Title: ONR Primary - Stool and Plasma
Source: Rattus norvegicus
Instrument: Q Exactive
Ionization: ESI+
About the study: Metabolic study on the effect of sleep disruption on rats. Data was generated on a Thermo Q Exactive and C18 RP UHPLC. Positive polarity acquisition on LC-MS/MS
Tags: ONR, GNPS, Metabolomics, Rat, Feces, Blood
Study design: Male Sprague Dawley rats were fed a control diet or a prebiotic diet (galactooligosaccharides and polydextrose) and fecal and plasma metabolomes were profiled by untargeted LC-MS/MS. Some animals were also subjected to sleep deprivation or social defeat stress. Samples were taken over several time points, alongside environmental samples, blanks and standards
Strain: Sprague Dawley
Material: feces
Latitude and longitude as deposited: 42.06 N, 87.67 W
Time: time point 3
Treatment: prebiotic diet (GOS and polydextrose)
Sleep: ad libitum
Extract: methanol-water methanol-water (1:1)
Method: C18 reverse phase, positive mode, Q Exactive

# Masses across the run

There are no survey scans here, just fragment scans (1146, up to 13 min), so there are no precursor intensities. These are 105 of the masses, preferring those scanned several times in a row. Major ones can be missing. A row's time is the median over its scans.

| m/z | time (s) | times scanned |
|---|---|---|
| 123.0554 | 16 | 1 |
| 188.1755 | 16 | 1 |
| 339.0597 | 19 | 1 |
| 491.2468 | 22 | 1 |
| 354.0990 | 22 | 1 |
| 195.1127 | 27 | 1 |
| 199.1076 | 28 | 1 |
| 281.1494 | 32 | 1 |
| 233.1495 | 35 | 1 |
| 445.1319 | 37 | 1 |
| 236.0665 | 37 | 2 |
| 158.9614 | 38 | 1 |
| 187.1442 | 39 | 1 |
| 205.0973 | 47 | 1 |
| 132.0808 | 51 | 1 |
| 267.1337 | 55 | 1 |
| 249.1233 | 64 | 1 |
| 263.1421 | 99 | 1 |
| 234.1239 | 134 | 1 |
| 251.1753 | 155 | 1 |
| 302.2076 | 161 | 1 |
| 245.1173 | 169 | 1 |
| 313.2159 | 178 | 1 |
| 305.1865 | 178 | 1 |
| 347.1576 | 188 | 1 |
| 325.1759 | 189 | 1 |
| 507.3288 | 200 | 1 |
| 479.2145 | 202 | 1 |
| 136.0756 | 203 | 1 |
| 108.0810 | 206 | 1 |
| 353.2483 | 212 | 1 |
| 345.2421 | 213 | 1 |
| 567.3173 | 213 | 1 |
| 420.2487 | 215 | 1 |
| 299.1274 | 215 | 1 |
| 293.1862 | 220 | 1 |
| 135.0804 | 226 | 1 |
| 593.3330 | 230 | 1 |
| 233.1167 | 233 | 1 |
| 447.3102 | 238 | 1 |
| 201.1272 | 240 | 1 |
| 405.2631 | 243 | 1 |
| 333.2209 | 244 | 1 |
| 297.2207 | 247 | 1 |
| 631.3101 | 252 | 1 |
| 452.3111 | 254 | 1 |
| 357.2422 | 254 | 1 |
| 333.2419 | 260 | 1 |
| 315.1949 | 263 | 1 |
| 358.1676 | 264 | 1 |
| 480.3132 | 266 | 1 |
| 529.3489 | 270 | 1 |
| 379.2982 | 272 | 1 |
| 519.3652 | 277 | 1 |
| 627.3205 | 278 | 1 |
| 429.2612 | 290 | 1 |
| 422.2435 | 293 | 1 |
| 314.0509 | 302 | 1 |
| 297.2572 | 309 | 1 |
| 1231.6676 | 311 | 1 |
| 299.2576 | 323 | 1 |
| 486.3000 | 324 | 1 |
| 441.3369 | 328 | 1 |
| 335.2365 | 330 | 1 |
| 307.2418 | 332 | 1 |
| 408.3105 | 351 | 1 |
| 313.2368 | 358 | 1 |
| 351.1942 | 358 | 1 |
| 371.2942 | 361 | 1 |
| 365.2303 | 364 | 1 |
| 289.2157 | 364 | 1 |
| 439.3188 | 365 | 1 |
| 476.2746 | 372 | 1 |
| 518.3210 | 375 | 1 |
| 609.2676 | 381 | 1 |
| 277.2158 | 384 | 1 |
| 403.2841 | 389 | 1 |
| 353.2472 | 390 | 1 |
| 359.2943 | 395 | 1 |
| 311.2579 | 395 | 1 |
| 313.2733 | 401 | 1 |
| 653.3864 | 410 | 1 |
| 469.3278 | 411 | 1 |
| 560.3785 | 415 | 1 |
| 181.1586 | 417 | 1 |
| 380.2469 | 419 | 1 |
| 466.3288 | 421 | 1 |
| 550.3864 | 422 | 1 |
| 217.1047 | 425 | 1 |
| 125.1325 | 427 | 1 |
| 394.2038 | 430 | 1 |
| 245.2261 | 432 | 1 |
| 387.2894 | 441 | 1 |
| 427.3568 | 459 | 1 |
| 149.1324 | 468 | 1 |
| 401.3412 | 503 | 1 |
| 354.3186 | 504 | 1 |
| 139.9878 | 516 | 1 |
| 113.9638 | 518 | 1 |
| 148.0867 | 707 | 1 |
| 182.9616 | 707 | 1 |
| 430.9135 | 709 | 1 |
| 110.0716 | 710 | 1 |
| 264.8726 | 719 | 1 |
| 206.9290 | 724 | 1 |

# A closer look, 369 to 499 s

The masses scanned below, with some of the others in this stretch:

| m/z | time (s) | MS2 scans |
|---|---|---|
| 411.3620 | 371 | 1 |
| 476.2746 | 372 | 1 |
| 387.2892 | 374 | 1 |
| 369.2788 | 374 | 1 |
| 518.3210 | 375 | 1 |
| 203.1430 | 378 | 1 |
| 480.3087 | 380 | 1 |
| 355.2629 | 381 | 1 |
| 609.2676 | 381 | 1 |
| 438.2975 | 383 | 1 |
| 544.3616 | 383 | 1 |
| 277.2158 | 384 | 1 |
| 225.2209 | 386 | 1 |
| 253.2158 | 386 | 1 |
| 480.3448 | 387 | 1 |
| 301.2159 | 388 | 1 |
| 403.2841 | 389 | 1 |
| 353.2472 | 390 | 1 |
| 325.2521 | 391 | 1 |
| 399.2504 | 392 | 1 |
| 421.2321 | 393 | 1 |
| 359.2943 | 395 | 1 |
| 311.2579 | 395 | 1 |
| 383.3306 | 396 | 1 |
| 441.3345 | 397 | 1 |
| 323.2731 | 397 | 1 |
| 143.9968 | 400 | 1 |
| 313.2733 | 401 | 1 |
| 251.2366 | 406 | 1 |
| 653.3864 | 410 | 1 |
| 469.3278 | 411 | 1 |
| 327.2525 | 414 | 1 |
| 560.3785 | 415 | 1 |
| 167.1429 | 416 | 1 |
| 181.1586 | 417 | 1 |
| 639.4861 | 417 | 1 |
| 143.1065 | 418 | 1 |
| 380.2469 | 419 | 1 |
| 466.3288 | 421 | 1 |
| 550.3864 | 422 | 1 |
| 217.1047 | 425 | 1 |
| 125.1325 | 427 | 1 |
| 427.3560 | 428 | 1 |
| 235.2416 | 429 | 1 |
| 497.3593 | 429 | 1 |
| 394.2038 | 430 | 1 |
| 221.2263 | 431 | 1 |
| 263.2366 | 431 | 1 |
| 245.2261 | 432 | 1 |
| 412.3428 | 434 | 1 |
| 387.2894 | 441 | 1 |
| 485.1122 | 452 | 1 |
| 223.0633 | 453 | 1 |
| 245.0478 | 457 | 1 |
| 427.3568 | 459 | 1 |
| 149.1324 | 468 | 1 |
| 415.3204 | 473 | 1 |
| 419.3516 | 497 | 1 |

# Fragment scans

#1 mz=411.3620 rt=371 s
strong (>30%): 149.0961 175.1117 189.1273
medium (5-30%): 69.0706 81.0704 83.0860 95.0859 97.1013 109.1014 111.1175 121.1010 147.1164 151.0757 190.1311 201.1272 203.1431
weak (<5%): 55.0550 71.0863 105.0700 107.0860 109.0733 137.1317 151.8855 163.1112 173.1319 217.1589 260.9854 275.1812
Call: The ion is C29H47O+. Confidence 0.99. Class: Prenol lipids.
Fragment ions:
  m/z 217.1589 C15H21O+
  m/z 203.1431 C14H19O+
  m/z 201.1272 C14H17O+
  m/z 189.1273 C13H17O+
  m/z 175.1117 C12H15O+
  m/z 163.1112 C11H15O+
  m/z 149.0961 C10H13O+
  m/z 147.1164 C11H15+
  m/z 137.1317 C10H17+
  m/z 121.1010 C9H13+
  m/z 111.1175 C8H15+
  m/z 109.1014 C8H13+
  m/z 107.0860 C8H11+
  m/z 105.0700 C8H9+
  m/z 97.1013 C7H13+
  m/z 95.0859 C7H11+
  m/z 83.0860 C6H11+
  m/z 81.0704 C6H9+
  m/z 71.0863 C5H11+
  m/z 69.0706 C5H9+

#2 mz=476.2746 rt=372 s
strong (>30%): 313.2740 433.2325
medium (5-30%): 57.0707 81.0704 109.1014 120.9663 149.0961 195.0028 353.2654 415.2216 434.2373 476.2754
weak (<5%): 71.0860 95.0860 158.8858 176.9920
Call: LPE 16:0, C21H44NO7P, [M+Na]+ (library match). (lysophosphatidylethanolamine).
Fragment ions:
  m/z 476.2754 C21H44NNaO7P+ precursor
  m/z 433.2325 C19H39NaO7P+ (C2H5N lost)
  m/z 415.2216 C19H37NaO6P+ (C2H7NO lost)
  m/z 313.2740 C19H37O3+
  m/z 195.0028 C3H9NaO6P+
  m/z 176.9920 C3H7NaO5P+
  m/z 109.1014 C8H13+
  m/z 95.0860 C7H11+
  m/z 81.0704 C6H9+
  m/z 71.0860 C5H11+
  m/z 57.0707 C4H9+

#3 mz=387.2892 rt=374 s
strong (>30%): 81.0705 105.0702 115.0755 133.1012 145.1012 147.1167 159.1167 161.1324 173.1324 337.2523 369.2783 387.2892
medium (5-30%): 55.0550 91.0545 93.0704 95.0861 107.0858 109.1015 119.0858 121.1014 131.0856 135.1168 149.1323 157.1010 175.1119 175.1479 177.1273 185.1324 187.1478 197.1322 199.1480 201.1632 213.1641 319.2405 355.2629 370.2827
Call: The ion is C25H39O3+. Confidence 1.00. Class: Steroids and steroid derivatives.
Fragment ions:
  m/z 387.2892 C25H39O3+ precursor
  m/z 369.2783 C25H37O2+ (H2O lost)
  m/z 355.2629 C24H35O2+ (CH4O lost)
  m/z 337.2523 C24H33O+
  m/z 213.1641 C16H21+
  m/z 201.1632 C15H21+
  m/z 199.1480 C15H19+
  m/z 197.1322 C15H17+
  m/z 187.1478 C14H19+
  m/z 185.1324 C14H17+
  m/z 177.1273 C12H17O+
  m/z 175.1479 C13H19+
  m/z 175.1119 C12H15O+
  m/z 173.1324 C13H17+
  m/z 161.1324 C12H17+
  m/z 159.1167 C12H15+
  m/z 157.1010 C12H13+
  m/z 149.1323 C11H17+
  m/z 147.1167 C11H15+
  m/z 145.1012 C11H13+
  m/z 135.1168 C10H15+
  m/z 133.1012 C10H13+
  m/z 131.0856 C10H11+
  m/z 121.1014 C9H13+
  m/z 119.0858 C9H11+
  m/z 115.0755 C6H11O2+
  m/z 109.1015 C8H13+
  m/z 107.0858 C8H11+
  m/z 105.0702 C8H9+
  m/z 95.0861 C7H11+
  m/z 93.0704 C7H9+
  m/z 91.0545 C7H7+
  m/z 81.0705 C6H9+
  m/z 55.0550 C4H7+

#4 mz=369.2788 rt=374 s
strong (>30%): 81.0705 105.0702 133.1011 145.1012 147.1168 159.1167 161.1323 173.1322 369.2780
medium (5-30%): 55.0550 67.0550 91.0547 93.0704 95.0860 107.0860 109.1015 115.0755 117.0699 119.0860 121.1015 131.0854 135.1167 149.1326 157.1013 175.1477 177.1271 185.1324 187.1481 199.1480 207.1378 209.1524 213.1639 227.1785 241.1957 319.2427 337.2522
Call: The ion is C25H37O2+. Confidence 1.00. Class: Steroids and steroid derivatives.
Fragment ions:
  m/z 369.2780 C25H37O2+ precursor
  m/z 337.2522 C24H33O+ (CH4O lost)
  m/z 319.2427 C24H31+
  m/z 241.1957 C18H25+
  m/z 213.1639 C16H21+
  m/z 207.1378 C13H19O2+
  m/z 199.1480 C15H19+
  m/z 187.1481 C14H19+
  m/z 185.1324 C14H17+
  m/z 177.1271 C12H17O+
  m/z 175.1477 C13H19+
  m/z 173.1322 C13H17+
  m/z 161.1323 C12H17+
  m/z 159.1167 C12H15+
  m/z 157.1013 C12H13+
  m/z 149.1326 C11H17+
  m/z 147.1168 C11H15+
  m/z 145.1012 C11H13+
  m/z 135.1167 C10H15+
  m/z 133.1011 C10H13+
  m/z 131.0854 C10H11+
  m/z 121.1015 C9H13+
  m/z 119.0860 C9H11+
  m/z 117.0699 C9H9+
  m/z 115.0755 C6H11O2+
  m/z 109.1015 C8H13+
  m/z 107.0860 C8H11+
  m/z 105.0702 C8H9+
  m/z 95.0860 C7H11+
  m/z 93.0704 C7H9+
  m/z 91.0547 C7H7+
  m/z 81.0705 C6H9+
  m/z 67.0550 C5H7+
  m/z 55.0550 C4H7+

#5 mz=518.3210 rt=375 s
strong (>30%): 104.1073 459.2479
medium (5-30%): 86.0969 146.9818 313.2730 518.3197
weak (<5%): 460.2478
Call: Lipid LPC 16:0 (C24H50NO7P, [M+Na]+), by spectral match. The spectrum gives chain length, not branching or attachment site. Belongs to lysophosphatidylcholine.
Fragment ions:
  m/z 518.3197 C24H50NNaO7P+ precursor
  m/z 459.2479 C21H41NaO7P+ (C3H9N lost)
  m/z 313.2730 C19H37O3+
  m/z 146.9818 C2H5NaO4P+
  m/z 104.1073 C5H14NO+
  m/z 86.0969 C5H12N+

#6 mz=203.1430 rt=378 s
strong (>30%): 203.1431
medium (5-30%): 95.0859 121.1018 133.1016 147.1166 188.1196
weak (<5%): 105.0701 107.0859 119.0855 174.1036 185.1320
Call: The ion is C14H19O+. Confidence 1.00.
Fragment ions:
  m/z 203.1431 C14H19O+ precursor
  m/z 188.1196 C13H16O+•
  m/z 185.1320 C14H17+ (H2O lost)
  m/z 174.1036 C12H14O+•
  m/z 147.1166 C11H15+ (C3H4O lost)
  m/z 133.1016 C10H13+ (C4H6O lost)
  m/z 121.1018 C9H13+ (C5H6O lost)
  m/z 119.0855 C9H11+ (C5H8O lost)
  m/z 107.0859 C8H11+ (C6H8O lost)
  m/z 105.0701 C8H9+ (C6H10O lost)
  m/z 95.0859 C7H11+

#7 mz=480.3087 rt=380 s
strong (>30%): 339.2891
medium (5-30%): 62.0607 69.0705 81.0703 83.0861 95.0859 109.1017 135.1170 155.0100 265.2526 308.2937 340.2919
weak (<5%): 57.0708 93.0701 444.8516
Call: LPE 18:1, C23H46NO7P, [M+H]+; lysophosphatidylethanolamine by its class-specific fragments.
Fragment ions:
  m/z 339.2891 C21H39O3+
  m/z 265.2526 C18H33O+
  m/z 155.0100 C3H8O5P+
  m/z 135.1170 C10H15+
  m/z 109.1017 C8H13+
  m/z 95.0859 C7H11+
  m/z 93.0701 C7H9+
  m/z 83.0861 C6H11+
  m/z 81.0703 C6H9+
  m/z 69.0705 C5H9+
  m/z 62.0607 C2H8NO+

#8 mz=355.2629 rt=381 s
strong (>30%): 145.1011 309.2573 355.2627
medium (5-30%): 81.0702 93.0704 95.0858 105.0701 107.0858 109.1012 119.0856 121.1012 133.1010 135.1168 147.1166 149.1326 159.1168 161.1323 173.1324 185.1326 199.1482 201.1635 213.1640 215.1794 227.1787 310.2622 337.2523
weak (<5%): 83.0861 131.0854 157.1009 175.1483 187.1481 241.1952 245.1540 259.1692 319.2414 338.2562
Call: Level 2: 12-Ketolithocholic acid | C24H38O4 | [M+H-2H2O]+ | CC(CCC(=O)O)C1CCC2C3CCC4CC(O)CCC4(C)C3CC(=O)C12C Alternative with the same formula: CC(C=CC(=O)O)C1CCC2C3CCC4CC(O)CCC4(C)C3CC(O)C12C. Belongs to Lipids and lipid-like molecules > Steroids and steroid derivatives.
Fragment ions:
  m/z 355.2627 C24H35O2+ precursor
  m/z 337.2523 C24H33O+ (H2O lost)
  m/z 319.2414 C24H31+ (2 H2O lost)
  m/z 309.2573 C23H33+ (CH2O2 lost)
  m/z 259.1692 C17H23O2+ (C7H12 lost)
  m/z 245.1540 C16H21O2+
  m/z 227.1787 C17H23+
  m/z 215.1794 C16H23+
  m/z 213.1640 C16H21+
  m/z 201.1635 C15H21+
  m/z 199.1482 C15H19+
  m/z 187.1481 C14H19+
  m/z 185.1326 C14H17+
  m/z 175.1483 C13H19+
  m/z 173.1324 C13H17+
  m/z 161.1323 C12H17+
  m/z 159.1168 C12H15+
  m/z 157.1009 C12H13+
  m/z 149.1326 C11H17+
  m/z 147.1166 C11H15+
  m/z 145.1011 C11H13+
  m/z 135.1168 C10H15+
  m/z 133.1010 C10H13+
  m/z 131.0854 C10H11+
  m/z 121.1012 C9H13+
  m/z 119.0856 C9H11+
  m/z 109.1012 C8H13+
  m/z 107.0858 C8H11+
  m/z 105.0701 C8H9+
  m/z 95.0858 C7H11+

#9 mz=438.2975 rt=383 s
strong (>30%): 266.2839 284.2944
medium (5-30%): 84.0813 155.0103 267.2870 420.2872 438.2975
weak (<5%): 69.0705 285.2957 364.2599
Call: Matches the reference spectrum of LPE O-16:1: C21H44NO6P, ion [M+H]+. Belongs to ether lysophosphatidylethanolamine.
Fragment ions:
  m/z 438.2975 C21H45NO6P+ precursor
  m/z 420.2872 C21H43NO5P+ (H2O lost)
  m/z 284.2944 C18H38NO+
  m/z 266.2839 C18H36N+
  m/z 155.0103 C3H8O5P+
  m/z 84.0813 C5H10N+

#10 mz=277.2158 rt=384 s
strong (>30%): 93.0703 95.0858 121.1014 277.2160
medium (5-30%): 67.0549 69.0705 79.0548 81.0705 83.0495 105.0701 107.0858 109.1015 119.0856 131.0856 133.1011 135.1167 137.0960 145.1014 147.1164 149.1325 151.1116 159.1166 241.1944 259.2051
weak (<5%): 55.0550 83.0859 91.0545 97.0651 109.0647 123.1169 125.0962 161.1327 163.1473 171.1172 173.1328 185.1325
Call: The ion is C18H29O2+. Confidence 1.00.
Fragment ions:
  m/z 277.2160 C18H29O2+ precursor
  m/z 259.2051 C18H27O+ (H2O lost)
  m/z 241.1944 C18H25+ (2 H2O lost)
  m/z 173.1328 C13H17+
  m/z 163.1473 C12H19+
  m/z 161.1327 C12H17+
  m/z 159.1166 C12H15+
  m/z 151.1116 C10H15O+
  m/z 149.1325 C11H17+
  m/z 147.1164 C11H15+
  m/z 145.1014 C11H13+
  m/z 137.0960 C9H13O+
  m/z 135.1167 C10H15+
  m/z 133.1011 C10H13+
  m/z 131.0856 C10H11+
  m/z 125.0962 C8H13O+
  m/z 123.1169 C9H15+
  m/z 121.1014 C9H13+
  m/z 119.0856 C9H11+
  m/z 109.1015 C8H13+
  m/z 109.0647 C7H9O+
  m/z 107.0858 C8H11+
  m/z 105.0701 C8H9+
  m/z 97.0651 C6H9O+
  m/z 95.0858 C7H11+
  m/z 93.0703 C7H9+
  m/z 91.0545 C7H7+
  m/z 83.0859 C6H11+
  m/z 83.0495 C5H7O+
  m/z 81.0705 C6H9+
  m/z 79.0548 C6H7+
  m/z 69.0705 C5H9+
  m/z 67.0549 C5H7+
  m/z 55.0550 C4H7+

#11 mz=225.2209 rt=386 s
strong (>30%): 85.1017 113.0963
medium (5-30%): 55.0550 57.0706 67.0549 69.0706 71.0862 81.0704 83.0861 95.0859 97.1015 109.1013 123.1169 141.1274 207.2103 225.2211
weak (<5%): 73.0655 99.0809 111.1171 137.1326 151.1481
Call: The ion is C15H29O+. Confidence 0.99.
Fragment ions:
  m/z 225.2211 C15H29O+ precursor
  m/z 207.2103 C15H27+ (H2O lost)
  m/z 141.1274 C9H17O+ (C6H12 lost)
  m/z 137.1326 C10H17+ (C5H12O lost)
  m/z 123.1169 C9H15+
  m/z 113.0963 C7H13O+
  m/z 111.1171 C8H15+
  m/z 109.1013 C8H13+
  m/z 99.0809 C6H11O+
  m/z 97.1015 C7H13+
  m/z 95.0859 C7H11+
  m/z 85.1017 C6H13+
  m/z 83.0861 C6H11+
  m/z 81.0704 C6H9+
  m/z 73.0655 C4H9O+
  m/z 71.0862 C5H11+
  m/z 69.0706 C5H9+
  m/z 67.0549 C5H7+
  m/z 57.0706 C4H9+
  m/z 55.0550 C4H7+

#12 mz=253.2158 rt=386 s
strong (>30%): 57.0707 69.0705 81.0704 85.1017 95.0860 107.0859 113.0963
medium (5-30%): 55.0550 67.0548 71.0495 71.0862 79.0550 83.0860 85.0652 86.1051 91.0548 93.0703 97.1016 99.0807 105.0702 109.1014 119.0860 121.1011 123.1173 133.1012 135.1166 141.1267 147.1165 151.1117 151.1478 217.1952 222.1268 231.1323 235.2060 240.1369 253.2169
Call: The ion is C16H29O2+. Confidence 1.00. Class: Fatty Acyls.
Ranked candidates for C16H30O3 [M+H-H2O]+:
  10-keto palmitic acid, CCCCCCC(=O)CCCCCCCCC(=O)O 0.35
  none of these 0.65
Fragment ions:
  m/z 253.2169 C16H29O2+ precursor
  m/z 235.2060 C16H27O+ (H2O lost)
  m/z 217.1952 C16H25+ (2 H2O lost)
  m/z 151.1478 C11H19+
  m/z 151.1117 C10H15O+
  m/z 141.1267 C9H17O+
  m/z 135.1166 C10H15+
  m/z 133.1012 C10H13+
  m/z 123.1173 C9H15+
  m/z 121.1011 C9H13+
  m/z 119.0860 C9H11+
  m/z 113.0963 C7H13O+
  m/z 109.1014 C8H13+
  m/z 107.0859 C8H11+
  m/z 105.0702 C8H9+
  m/z 99.0807 C6H11O+
  m/z 97.1016 C7H13+
  m/z 95.0860 C7H11+
  m/z 93.0703 C7H9+
  m/z 91.0548 C7H7+
  m/z 85.1017 C6H13+
  m/z 85.0652 C5H9O+
  m/z 83.0860 C6H11+
  m/z 81.0704 C6H9+
  m/z 79.0550 C6H7+
  m/z 71.0862 C5H11+
  m/z 71.0495 C4H7O+
  m/z 69.0705 C5H9+
  m/z 67.0548 C5H7+
  m/z 57.0707 C4H9+
  m/z 55.0550 C4H7+

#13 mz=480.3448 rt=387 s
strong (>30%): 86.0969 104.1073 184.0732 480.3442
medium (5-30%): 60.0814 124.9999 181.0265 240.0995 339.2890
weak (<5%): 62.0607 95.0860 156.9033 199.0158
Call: Ion C24H51NO6P+, likely [M+H]+ of C24H50NO6P; structure open. Confidence 0.96. Class: Glycerophospholipids.
Fragment ions:
  m/z 480.3442 C24H51NO6P+ precursor
  m/z 339.2890 C21H39O3+
  m/z 240.0995 C8H19NO5P+
  m/z 184.0732 C5H15NO4P+
  m/z 181.0265 C5H10O5P+
  m/z 124.9999 C2H6O4P+
  m/z 104.1073 C5H14NO+
  m/z 86.0969 C5H12N+
  m/z 60.0814 C3H10N+

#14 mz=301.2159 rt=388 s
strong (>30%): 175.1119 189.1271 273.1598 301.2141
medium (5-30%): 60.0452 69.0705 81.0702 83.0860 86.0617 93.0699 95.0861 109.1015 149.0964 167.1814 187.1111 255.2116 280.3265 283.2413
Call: The ion is C20H29O2+. Confidence 0.97.
Ranked candidates for C20H28O2 [M+H]+:
  CC12CCC(=O)C=C1CCC1C2=CCC2(C)C1CCC2(C)O 0.49
  COC1=CC2=CCC3C(=CCC4(C)C(O)CCC34)C2(C)CC1 0.04
  none of these 0.47
Fragment ions:
  m/z 301.2141 C20H29O2+ precursor
  m/z 255.2116 C19H27+ (CH2O2 lost)
  m/z 189.1271 C13H17O+
  m/z 187.1111 C13H15O+
  m/z 175.1119 C12H15O+
  m/z 149.0964 C10H13O+
  m/z 109.1015 C8H13+
  m/z 95.0861 C7H11+
  m/z 93.0699 C7H9+
  m/z 83.0860 C6H11+
  m/z 81.0702 C6H9+
  m/z 69.0705 C5H9+

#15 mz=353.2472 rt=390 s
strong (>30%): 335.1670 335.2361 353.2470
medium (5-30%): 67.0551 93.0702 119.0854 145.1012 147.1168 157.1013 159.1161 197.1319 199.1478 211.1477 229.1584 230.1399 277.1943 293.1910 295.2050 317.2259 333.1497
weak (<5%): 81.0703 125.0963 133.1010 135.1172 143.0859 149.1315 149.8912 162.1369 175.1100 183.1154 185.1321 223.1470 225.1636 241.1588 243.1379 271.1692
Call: The ion is C24H33O2+. Confidence 1.00.
Fragment ions:
  m/z 353.2470 C24H33O2+ precursor
  m/z 317.2259 C24H29+ (2 H2O lost)
  m/z 295.2050 C21H27O+ (C3H6O lost)
  m/z 293.1910 C21H25O+ (C3H8O lost)
  m/z 271.1692 C18H23O2+ (C6H10 lost)
  m/z 243.1379 C16H19O2+
  m/z 241.1588 C17H21O+
  m/z 229.1584 C16H21O+
  m/z 225.1636 C17H21+
  m/z 211.1477 C16H19+
  m/z 199.1478 C15H19+
  m/z 197.1319 C15H17+
  m/z 185.1321 C14H17+
  m/z 159.1161 C12H15+
  m/z 157.1013 C12H13+
  m/z 147.1168 C11H15+
  m/z 145.1012 C11H13+
  m/z 143.0859 C11H11+
  m/z 135.1172 C10H15+
  m/z 133.1010 C10H13+
  m/z 125.0963 C8H13O+
  m/z 119.0854 C9H11+
  m/z 93.0702 C7H9+
  m/z 81.0703 C6H9+
  m/z 67.0551 C5H7+

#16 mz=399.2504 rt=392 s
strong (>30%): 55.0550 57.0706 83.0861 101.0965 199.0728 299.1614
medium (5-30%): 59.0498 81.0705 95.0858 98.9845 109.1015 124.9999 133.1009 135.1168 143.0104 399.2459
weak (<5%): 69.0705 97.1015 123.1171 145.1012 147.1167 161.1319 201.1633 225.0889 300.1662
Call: Best structure, with high confidence: Tri(butoxyethyl)phosphate, CCCCOCCOP(=O)(OCCOCCCC)OCCOCCCC (C18H39O7P, [M+H]+). Confidence 0.96. Class: Organic phosphoric acids and derivatives.
Ranked candidates for C18H39O7P [M+H]+:
  Tri(butoxyethyl)phosphate, CCCCOCCOP(=O)(OCCOCCCC)OCCOCCCC 0.96
  none of these 0.04
Fragment ions:
  m/z 299.1614 C12H28O6P+ (*OP(=O)(OCCOCCCC)OCCOCCCC)
  m/z 199.0728 C6H16O5P+
  m/z 161.1319 C12H17+
  m/z 145.1012 C11H13+
  m/z 143.0104 C2H8O5P+
  m/z 135.1168 C10H15+
  m/z 133.1009 C10H13+
  m/z 124.9999 C2H6O4P+
  m/z 123.1171 C9H15+
  m/z 109.1015 C8H13+
  m/z 101.0965 C6H13O+ (*CCOCCCC)
  m/z 98.9845 H4O4P+
  m/z 97.1015 C7H13+
  m/z 95.0858 C7H11+
  m/z 83.0861 C6H11+
  m/z 81.0705 C6H9+
  m/z 59.0498 C3H7O+
  m/z 57.0706 C4H9+ (*CCCC)
  m/z 55.0550 C4H7+

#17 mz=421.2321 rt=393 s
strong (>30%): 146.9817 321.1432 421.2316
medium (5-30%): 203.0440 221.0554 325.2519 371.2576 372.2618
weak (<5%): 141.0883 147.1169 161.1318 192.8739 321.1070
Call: Elutes with scan 16, and the two masses fit one molecule, C18H39O7P, as [M+H]+ there and [M+Na]+ here. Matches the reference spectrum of Tri(butoxyethyl)phosphate. Formula C18H39O7P, ion [M+Na]+, structure CCCCOCCOP(=O)(OCCOCCCC)OCCOCCCC. Compound class: Organic acids and derivatives > Organic phosphoric acids and derivatives.
Fragment ions:
  m/z 421.2316 C18H39NaO7P+ precursor
  m/z 321.1432 C12H27NaO6P+
  m/z 221.0554 C6H15NaO5P+
  m/z 203.0440 C6H13NaO4P+
  m/z 146.9817 C2H5NaO4P+
  m/z 141.0883 C6H14NaO2+

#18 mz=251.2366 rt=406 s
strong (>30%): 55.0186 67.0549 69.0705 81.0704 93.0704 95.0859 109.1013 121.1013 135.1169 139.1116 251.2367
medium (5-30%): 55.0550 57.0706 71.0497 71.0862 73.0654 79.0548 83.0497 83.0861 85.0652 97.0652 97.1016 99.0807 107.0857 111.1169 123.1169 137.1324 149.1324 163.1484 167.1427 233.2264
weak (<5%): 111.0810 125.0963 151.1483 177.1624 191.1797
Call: The ion is C17H31O+. Confidence 0.99.
Fragment ions:
  m/z 251.2367 C17H31O+ precursor
  m/z 233.2264 C17H29+ (H2O lost)
  m/z 191.1797 C14H23+ (C3H8O lost)
  m/z 167.1427 C11H19O+ (C6H12 lost)
  m/z 163.1484 C12H19+ (C5H12O lost)
  m/z 151.1483 C11H19+
  m/z 149.1324 C11H17+
  m/z 139.1116 C9H15O+
  m/z 137.1324 C10H17+
  m/z 135.1169 C10H15+
  m/z 125.0963 C8H13O+
  m/z 123.1169 C9H15+
  m/z 121.1013 C9H13+
  m/z 111.1169 C8H15+
  m/z 111.0810 C7H11O+
  m/z 109.1013 C8H13+
  m/z 107.0857 C8H11+
  m/z 99.0807 C6H11O+
  m/z 97.1016 C7H13+
  m/z 97.0652 C6H9O+
  m/z 95.0859 C7H11+
  m/z 93.0704 C7H9+
  m/z 85.0652 C5H9O+
  m/z 83.0861 C6H11+
  m/z 83.0497 C5H7O+
  m/z 81.0704 C6H9+
  m/z 79.0548 C6H7+
  m/z 73.0654 C4H9O+
  m/z 71.0862 C5H11+
  m/z 71.0497 C4H7O+
  m/z 69.0705 C5H9+
  m/z 67.0549 C5H7+
  m/z 57.0706 C4H9+
  m/z 55.0550 C4H7+
  m/z 55.0186 C3H3O+

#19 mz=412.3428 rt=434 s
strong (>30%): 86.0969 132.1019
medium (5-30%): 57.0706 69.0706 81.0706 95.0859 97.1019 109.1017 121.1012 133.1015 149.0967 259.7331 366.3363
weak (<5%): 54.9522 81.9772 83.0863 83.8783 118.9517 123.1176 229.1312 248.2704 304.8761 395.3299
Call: The ion is C24H46NO4+. Confidence 1.00. Class: Carboxylic acids and derivatives.
Fragment ions:
  m/z 366.3363 C23H44NO2+ (CH2O2 lost)
  m/z 149.0967 C10H13O+
  m/z 133.1015 C10H13+
  m/z 132.1019 C6H14NO2+
  m/z 123.1176 C9H15+
  m/z 121.1012 C9H13+
  m/z 109.1017 C8H13+
  m/z 97.1019 C7H13+
  m/z 95.0859 C7H11+
  m/z 86.0969 C5H12N+
  m/z 83.0863 C6H11+
  m/z 81.0706 C6H9+
  m/z 69.0706 C5H9+
  m/z 57.0706 C4H9+

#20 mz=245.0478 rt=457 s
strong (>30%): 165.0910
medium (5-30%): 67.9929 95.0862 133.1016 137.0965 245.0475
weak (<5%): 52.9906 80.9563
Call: Best ion formula, uncertain: C10H13O5S+. Confidence 0.71.
Ranked candidates for C10H12O5S [M+H]+:
  Cc1cc(OS(=O)(=O)O)c(C)c(C)c1C=O (in silico) 0.14
  none of these 0.86
Fragment ions:
  m/z 245.0475 C10H13O5S+ precursor
  m/z 165.0910 C10H13O2+ (SO3 lost)
  m/z 137.0965 C9H13O+
  m/z 95.0862 C7H11+

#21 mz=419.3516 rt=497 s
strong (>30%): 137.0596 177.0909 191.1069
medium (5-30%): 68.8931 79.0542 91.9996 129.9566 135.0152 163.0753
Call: The ion is C27H47O3+. Confidence 1.00. Class: Prenol lipids.
Fragment ions:
  m/z 191.1069 C12H15O2+
  m/z 177.0909 C11H13O2+
  m/z 163.0753 C10H11O2+
  m/z 137.0596 C8H9O2+
  m/z 79.0542 C6H7+

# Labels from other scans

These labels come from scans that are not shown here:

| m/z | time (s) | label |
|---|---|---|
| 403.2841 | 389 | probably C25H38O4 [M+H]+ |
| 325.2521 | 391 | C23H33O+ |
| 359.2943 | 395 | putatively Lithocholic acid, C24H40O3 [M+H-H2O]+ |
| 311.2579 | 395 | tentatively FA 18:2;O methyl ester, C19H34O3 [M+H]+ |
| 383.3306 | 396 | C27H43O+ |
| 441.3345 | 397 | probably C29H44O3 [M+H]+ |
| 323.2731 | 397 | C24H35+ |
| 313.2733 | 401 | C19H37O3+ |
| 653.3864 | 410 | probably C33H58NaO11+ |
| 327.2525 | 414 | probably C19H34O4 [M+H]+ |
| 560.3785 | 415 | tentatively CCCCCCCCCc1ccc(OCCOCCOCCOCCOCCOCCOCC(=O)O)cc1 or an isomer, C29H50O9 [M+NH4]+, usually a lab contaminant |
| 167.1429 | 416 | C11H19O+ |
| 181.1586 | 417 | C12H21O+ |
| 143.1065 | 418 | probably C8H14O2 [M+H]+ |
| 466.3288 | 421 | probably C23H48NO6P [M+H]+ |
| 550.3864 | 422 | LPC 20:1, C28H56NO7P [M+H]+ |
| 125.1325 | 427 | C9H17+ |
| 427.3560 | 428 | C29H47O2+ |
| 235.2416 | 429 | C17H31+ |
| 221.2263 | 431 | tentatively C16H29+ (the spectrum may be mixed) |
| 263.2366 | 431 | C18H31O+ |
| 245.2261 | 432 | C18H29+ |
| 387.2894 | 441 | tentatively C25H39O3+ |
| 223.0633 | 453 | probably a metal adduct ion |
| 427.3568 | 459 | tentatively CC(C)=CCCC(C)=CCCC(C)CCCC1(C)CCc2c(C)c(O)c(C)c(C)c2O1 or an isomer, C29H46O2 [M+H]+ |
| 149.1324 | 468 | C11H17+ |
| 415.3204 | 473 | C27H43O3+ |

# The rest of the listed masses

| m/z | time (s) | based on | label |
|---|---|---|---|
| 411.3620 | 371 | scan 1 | C29H47O+ |
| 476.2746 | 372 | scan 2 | putatively LPE 16:0, C21H44NO7P [M+Na]+ |
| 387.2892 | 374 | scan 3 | C25H39O3+ |
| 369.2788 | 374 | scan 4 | C25H37O2+ |
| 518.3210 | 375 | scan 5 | putatively LPC 16:0, C24H50NO7P [M+Na]+ |
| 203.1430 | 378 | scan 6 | C14H19O+ |
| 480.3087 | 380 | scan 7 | LPE 18:1, C23H46NO7P [M+H]+ |
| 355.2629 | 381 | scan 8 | putatively 12-Ketolithocholic acid or an isomer, C24H38O4 [M+H-2H2O]+ |
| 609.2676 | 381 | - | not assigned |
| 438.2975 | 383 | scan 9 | putatively LPE O-16:1, C21H44NO6P [M+H]+ |
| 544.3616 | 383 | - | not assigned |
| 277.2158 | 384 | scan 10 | C18H29O2+ |
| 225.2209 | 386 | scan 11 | C15H29O+ |
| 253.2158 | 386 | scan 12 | C16H29O2+ |
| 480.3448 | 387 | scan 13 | probably C24H50NO6P [M+H]+ |
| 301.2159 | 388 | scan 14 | C20H29O2+ |
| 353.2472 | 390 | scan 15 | C24H33O2+ |
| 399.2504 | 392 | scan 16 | Tri(butoxyethyl)phosphate, C18H39O7P [M+H]+, usually a lab contaminant |
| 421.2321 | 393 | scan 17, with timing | probably [M+Na]+ of the molecule that gives 399.2504 (Tri(butoxyethyl)phosphate), usually a lab contaminant |
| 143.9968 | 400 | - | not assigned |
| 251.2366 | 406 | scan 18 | C17H31O+ |
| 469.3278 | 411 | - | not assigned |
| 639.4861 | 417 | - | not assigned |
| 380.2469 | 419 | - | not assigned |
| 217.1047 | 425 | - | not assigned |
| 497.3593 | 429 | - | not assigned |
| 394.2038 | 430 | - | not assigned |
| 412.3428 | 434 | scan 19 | C24H46NO4+ |
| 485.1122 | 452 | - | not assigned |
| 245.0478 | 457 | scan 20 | tentatively C10H13O5S+ |
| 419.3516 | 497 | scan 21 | C27H47O3+ |

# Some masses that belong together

- At 392 s, 2 masses probably come from one molecule, Tri(butoxyethyl)phosphate (C18H39O7P), usually a lab contaminant: 399.2504 [M+H]+ and 421.2321 [M+Na]+.